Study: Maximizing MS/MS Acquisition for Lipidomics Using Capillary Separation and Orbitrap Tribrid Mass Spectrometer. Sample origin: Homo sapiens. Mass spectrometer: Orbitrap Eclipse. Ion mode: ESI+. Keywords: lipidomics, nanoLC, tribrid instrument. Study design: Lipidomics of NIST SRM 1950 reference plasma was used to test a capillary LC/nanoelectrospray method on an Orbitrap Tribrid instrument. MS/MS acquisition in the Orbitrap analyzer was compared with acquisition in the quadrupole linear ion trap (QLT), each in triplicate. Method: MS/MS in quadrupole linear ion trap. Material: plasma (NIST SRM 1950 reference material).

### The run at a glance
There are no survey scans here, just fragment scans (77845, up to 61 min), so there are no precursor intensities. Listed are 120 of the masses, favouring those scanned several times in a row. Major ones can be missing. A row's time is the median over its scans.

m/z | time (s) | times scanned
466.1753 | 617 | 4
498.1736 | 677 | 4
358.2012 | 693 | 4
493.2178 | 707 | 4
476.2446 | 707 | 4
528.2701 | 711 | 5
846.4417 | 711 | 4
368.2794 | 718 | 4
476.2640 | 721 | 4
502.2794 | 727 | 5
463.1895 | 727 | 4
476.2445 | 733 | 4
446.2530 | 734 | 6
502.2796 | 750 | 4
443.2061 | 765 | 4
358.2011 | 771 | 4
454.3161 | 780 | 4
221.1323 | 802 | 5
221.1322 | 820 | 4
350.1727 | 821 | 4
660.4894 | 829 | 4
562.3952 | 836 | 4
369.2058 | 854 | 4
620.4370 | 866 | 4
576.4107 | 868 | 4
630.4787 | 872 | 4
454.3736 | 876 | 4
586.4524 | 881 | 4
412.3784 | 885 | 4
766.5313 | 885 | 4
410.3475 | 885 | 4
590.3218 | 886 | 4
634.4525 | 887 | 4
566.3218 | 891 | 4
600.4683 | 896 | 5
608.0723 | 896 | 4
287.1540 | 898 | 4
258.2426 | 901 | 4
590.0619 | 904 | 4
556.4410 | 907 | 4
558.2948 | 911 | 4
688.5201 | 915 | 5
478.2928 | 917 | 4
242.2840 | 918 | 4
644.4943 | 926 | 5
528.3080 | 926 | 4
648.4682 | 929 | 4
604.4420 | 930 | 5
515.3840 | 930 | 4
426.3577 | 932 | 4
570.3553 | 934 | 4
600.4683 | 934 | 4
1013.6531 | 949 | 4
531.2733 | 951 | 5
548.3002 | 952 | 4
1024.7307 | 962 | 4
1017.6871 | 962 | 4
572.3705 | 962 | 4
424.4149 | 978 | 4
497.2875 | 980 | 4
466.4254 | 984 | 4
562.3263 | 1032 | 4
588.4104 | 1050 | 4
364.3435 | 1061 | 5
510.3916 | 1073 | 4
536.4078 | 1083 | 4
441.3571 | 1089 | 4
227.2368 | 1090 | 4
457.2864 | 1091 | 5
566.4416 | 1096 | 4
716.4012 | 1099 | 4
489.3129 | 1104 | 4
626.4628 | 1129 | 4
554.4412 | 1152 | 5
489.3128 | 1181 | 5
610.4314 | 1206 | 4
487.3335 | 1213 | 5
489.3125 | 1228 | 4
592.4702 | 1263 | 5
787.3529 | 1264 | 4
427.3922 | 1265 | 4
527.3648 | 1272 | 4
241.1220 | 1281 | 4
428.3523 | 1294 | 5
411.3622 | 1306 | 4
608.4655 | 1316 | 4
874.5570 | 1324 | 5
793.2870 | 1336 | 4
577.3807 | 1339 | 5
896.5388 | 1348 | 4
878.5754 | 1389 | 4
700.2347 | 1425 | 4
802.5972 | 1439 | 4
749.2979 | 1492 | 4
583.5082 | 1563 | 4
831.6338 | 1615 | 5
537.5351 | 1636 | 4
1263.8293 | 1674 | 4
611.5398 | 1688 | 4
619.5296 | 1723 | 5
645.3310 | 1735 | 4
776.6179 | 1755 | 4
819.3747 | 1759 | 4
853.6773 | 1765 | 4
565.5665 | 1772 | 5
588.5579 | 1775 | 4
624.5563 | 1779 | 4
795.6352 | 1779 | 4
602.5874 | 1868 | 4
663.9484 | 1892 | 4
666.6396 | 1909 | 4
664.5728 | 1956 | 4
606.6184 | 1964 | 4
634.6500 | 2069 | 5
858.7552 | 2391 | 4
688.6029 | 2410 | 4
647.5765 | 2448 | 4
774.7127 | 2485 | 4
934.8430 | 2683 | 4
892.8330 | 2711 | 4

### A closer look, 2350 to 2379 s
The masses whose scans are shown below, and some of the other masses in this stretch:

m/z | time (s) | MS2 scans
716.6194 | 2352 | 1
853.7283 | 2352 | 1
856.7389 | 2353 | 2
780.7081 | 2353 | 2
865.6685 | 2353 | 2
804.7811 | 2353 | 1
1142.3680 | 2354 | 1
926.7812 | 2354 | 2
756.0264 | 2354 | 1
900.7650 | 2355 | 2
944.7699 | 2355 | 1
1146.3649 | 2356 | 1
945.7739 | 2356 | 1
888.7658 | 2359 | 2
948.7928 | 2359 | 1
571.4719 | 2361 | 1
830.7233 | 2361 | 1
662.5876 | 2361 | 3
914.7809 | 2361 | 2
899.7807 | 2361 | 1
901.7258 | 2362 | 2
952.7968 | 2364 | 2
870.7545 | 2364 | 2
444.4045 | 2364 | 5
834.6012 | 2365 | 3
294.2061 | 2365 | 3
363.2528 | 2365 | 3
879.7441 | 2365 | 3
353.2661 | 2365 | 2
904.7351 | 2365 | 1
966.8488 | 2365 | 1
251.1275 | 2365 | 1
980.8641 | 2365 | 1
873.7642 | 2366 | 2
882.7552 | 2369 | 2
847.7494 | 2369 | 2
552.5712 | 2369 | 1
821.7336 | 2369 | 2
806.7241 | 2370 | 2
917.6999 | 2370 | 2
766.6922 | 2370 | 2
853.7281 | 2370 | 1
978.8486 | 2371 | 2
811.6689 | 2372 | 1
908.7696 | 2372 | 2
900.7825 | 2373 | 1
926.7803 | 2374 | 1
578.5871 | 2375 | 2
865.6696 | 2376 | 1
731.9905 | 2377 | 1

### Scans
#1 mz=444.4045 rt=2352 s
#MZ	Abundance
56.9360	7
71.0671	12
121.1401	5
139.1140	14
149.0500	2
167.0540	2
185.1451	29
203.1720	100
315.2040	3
The ion is C26H54NO4+. This scan alone may not settle the call. Much of the strong signal is not assigned to this ion.

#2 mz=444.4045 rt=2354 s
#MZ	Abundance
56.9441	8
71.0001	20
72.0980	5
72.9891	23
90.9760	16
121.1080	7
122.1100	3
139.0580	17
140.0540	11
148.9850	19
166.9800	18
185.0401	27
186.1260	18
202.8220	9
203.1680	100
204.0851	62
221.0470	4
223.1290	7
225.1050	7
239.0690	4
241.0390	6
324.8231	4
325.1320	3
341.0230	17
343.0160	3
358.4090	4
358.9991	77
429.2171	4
Best ion formula, uncertain: C26H54NO4+. Much of the strong signal is not assigned to this ion.

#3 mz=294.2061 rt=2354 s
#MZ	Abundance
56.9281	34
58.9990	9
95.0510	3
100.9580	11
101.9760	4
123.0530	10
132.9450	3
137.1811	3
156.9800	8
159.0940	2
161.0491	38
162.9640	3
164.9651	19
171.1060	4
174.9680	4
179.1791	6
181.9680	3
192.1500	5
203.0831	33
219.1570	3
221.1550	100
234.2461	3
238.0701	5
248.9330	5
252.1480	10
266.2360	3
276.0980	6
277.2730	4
Best ion formula, uncertain: C17H28NO3+. Much of the strong signal is not assigned to this ion.

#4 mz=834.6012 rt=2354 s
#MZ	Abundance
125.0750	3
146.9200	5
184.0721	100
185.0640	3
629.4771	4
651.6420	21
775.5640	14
PC 40:6, C48H84NO8P, [M+H]+; phosphatidylcholine by its class-specific fragments.
Assigned peaks: 184.0721 C5H15NO4P+ | 651.6420 C46H83O+ | 775.5640 C46H80O7P+

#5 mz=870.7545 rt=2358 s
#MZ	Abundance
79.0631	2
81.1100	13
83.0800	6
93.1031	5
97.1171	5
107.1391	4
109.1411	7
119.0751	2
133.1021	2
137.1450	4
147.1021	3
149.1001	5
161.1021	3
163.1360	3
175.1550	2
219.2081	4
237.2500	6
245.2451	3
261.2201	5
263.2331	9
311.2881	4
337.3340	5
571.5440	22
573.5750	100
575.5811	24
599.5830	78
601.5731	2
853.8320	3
Best ion formula, uncertain: C55H100NO6+.

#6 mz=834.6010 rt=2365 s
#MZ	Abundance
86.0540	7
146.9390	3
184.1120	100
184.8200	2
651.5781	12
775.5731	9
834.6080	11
A weak lead: PC 40:6, C48H84NO8P, [M+H]+. This scan alone may not settle the call.
Assigned peaks: 184.1120 C13H14N+ | 834.6080 precursor

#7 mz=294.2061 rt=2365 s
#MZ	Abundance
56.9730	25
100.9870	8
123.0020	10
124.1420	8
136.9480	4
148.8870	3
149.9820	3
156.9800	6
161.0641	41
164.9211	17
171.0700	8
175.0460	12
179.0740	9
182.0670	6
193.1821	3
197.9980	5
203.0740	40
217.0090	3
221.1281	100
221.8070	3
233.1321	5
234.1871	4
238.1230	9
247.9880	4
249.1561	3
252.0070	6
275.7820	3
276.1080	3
Best ion formula, uncertain: C17H28NO3+. This scan alone may not settle the call. Much of the strong signal is not assigned to this ion.

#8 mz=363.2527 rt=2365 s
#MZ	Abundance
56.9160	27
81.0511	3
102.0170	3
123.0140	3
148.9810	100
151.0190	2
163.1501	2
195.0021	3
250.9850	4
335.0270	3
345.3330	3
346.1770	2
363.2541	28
Best ion formula, uncertain: C22H35O4+. This scan alone may not settle the call. Much of the strong signal is not assigned to this ion.

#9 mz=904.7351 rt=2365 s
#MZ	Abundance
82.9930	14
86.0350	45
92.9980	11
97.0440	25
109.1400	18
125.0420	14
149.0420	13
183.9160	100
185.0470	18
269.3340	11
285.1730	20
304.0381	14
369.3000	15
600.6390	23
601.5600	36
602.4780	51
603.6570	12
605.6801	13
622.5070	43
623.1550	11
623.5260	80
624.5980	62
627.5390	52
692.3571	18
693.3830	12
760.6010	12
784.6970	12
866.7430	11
Best ion formula, uncertain: C56H99NNaO6+. This ion alone may not settle the call.

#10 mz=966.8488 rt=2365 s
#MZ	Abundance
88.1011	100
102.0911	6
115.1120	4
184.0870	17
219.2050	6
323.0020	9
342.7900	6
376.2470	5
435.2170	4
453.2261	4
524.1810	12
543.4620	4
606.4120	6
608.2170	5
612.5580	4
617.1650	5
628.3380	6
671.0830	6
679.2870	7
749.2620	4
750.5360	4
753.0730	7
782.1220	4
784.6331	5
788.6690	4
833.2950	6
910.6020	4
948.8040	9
Best ion formula, uncertain: C62H112NO6+. Much of the strong signal is not assigned to this ion.

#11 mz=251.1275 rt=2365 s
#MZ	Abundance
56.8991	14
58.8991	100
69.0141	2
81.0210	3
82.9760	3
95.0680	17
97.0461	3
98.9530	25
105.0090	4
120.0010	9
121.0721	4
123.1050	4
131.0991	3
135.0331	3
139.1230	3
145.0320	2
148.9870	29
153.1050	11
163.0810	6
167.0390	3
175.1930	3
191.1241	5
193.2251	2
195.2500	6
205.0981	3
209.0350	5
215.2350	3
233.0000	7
Best ion formula, uncertain: C14H19O4+. This scan alone may not settle the call. Much of the strong signal is not assigned to this ion.

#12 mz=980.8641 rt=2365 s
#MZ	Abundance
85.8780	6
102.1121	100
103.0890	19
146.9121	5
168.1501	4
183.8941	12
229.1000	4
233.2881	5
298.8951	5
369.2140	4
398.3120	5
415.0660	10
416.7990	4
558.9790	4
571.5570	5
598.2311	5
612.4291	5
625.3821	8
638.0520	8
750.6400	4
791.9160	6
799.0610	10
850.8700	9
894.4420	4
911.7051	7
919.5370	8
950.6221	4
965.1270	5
Best ion formula, uncertain: C63H114NO6+. Much of the strong signal is not assigned to this ion.

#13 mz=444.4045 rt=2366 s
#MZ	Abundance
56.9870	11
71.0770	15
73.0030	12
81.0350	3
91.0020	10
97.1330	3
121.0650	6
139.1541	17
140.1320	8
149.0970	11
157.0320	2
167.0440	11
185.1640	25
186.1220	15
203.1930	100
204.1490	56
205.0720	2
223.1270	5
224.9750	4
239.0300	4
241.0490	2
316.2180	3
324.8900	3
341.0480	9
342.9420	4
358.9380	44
Best ion formula, uncertain: C26H54NO4+. Much of the strong signal is not assigned to this ion.

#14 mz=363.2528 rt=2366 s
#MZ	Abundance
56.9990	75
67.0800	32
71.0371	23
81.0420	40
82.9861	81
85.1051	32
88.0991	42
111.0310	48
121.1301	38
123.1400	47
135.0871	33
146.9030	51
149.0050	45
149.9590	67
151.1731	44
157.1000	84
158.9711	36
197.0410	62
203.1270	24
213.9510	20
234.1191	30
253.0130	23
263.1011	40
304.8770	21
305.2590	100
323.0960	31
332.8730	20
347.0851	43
Best ion formula, uncertain: C22H35O4+. Much of the strong signal is not assigned to this ion.

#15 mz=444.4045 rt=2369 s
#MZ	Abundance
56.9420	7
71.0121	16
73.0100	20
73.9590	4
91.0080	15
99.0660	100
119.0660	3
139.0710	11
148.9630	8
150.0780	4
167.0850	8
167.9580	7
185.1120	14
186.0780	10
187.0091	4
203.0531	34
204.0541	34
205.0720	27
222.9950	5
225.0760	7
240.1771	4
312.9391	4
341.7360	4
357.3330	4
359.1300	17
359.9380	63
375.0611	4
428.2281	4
Best ion formula, uncertain: C26H54NO4+. Much of the strong signal is not assigned to this ion.

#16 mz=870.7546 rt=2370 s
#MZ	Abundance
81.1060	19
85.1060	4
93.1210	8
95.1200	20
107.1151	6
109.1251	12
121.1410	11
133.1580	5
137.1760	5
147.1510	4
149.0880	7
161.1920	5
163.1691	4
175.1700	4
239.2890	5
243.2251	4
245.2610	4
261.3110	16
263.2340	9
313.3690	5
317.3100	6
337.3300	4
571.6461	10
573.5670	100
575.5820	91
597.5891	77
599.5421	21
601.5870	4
Best ion formula, uncertain: C55H100NO6+.

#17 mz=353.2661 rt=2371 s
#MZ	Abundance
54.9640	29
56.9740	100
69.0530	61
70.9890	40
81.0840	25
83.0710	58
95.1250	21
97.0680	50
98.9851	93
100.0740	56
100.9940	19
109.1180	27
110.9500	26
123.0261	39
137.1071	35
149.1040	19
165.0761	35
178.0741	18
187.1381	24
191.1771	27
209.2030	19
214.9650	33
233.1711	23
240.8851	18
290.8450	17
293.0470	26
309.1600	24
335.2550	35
Mass differences fit H2O to 335.2550. Formula: undetermined. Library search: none.

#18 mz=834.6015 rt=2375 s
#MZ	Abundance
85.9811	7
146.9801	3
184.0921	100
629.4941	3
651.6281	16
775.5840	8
Best ion formula, uncertain: C48H85NO8P+. Much of the strong signal is not assigned to this ion.

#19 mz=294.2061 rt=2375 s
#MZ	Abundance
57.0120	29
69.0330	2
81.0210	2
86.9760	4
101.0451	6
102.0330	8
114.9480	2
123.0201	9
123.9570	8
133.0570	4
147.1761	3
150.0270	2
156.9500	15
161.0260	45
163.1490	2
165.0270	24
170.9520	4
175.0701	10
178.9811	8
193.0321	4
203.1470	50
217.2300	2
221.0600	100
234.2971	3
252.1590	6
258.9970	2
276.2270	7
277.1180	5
Best ion formula, uncertain: C17H28NO3+. Much of the strong signal is not assigned to this ion.

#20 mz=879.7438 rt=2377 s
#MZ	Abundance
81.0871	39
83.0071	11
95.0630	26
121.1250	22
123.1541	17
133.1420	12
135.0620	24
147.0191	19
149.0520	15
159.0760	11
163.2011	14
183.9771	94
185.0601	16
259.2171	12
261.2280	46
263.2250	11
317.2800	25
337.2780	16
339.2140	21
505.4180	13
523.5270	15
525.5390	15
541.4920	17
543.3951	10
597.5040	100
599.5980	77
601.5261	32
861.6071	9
Best ion formula, uncertain: C57H99O6+.

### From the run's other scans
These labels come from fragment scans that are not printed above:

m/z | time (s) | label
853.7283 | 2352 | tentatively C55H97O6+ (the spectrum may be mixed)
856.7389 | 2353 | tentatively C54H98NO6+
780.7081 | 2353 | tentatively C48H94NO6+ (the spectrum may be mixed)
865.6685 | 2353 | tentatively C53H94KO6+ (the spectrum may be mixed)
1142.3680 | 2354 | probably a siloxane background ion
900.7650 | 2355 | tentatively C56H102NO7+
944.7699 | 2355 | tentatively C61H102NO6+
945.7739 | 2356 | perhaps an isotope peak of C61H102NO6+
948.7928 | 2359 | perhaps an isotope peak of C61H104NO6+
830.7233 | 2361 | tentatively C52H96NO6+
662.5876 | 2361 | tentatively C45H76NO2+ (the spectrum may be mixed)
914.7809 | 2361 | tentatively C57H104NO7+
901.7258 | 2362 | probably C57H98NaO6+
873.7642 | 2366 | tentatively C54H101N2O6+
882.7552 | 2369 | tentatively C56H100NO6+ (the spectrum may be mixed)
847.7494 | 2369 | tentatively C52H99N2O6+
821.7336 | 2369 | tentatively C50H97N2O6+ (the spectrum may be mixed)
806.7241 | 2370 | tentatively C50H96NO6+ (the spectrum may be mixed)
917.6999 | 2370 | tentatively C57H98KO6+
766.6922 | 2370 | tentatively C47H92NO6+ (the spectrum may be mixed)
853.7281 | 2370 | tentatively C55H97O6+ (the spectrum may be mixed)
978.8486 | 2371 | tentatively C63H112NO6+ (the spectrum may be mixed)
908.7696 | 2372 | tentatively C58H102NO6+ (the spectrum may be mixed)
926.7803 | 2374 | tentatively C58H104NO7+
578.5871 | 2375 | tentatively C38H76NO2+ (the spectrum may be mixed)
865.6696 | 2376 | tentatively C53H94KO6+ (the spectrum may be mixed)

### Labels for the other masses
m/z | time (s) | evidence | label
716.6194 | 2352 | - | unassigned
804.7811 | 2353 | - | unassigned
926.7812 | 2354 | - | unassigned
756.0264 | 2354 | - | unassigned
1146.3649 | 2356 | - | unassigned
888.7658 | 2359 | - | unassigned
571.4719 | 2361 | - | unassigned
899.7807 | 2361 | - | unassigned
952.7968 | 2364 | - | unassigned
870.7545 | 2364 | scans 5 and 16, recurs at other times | tentatively C55H100NO6+ (perhaps background, or a peak's tail)
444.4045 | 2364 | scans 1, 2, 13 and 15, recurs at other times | probably C26H54NO4+ (the spectrum may be mixed) (perhaps background, or a peak's tail)
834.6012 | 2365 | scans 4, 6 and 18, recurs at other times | PC 40:6, C48H84NO8P [M+H]+ (perhaps background, or a peak's tail)
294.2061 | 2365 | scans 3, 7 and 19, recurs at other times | tentatively C17H28NO3+ (the spectrum may be mixed) (perhaps background, or a peak's tail)
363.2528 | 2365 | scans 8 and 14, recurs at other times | tentatively C22H35O4+ (the spectrum may be mixed) (perhaps background, or a peak's tail)
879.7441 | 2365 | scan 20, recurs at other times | tentatively C57H99O6+ (perhaps background, or a peak's tail)
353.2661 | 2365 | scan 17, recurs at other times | unassigned (perhaps background, or a peak's tail)
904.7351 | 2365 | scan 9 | tentatively C56H99NNaO6+
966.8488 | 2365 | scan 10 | tentatively C62H112NO6+ (the spectrum may be mixed)
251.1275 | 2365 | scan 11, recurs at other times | tentatively C14H19O4+ (the spectrum may be mixed) (perhaps background, or a peak's tail)
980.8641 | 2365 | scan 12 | tentatively C63H114NO6+ (the spectrum may be mixed)
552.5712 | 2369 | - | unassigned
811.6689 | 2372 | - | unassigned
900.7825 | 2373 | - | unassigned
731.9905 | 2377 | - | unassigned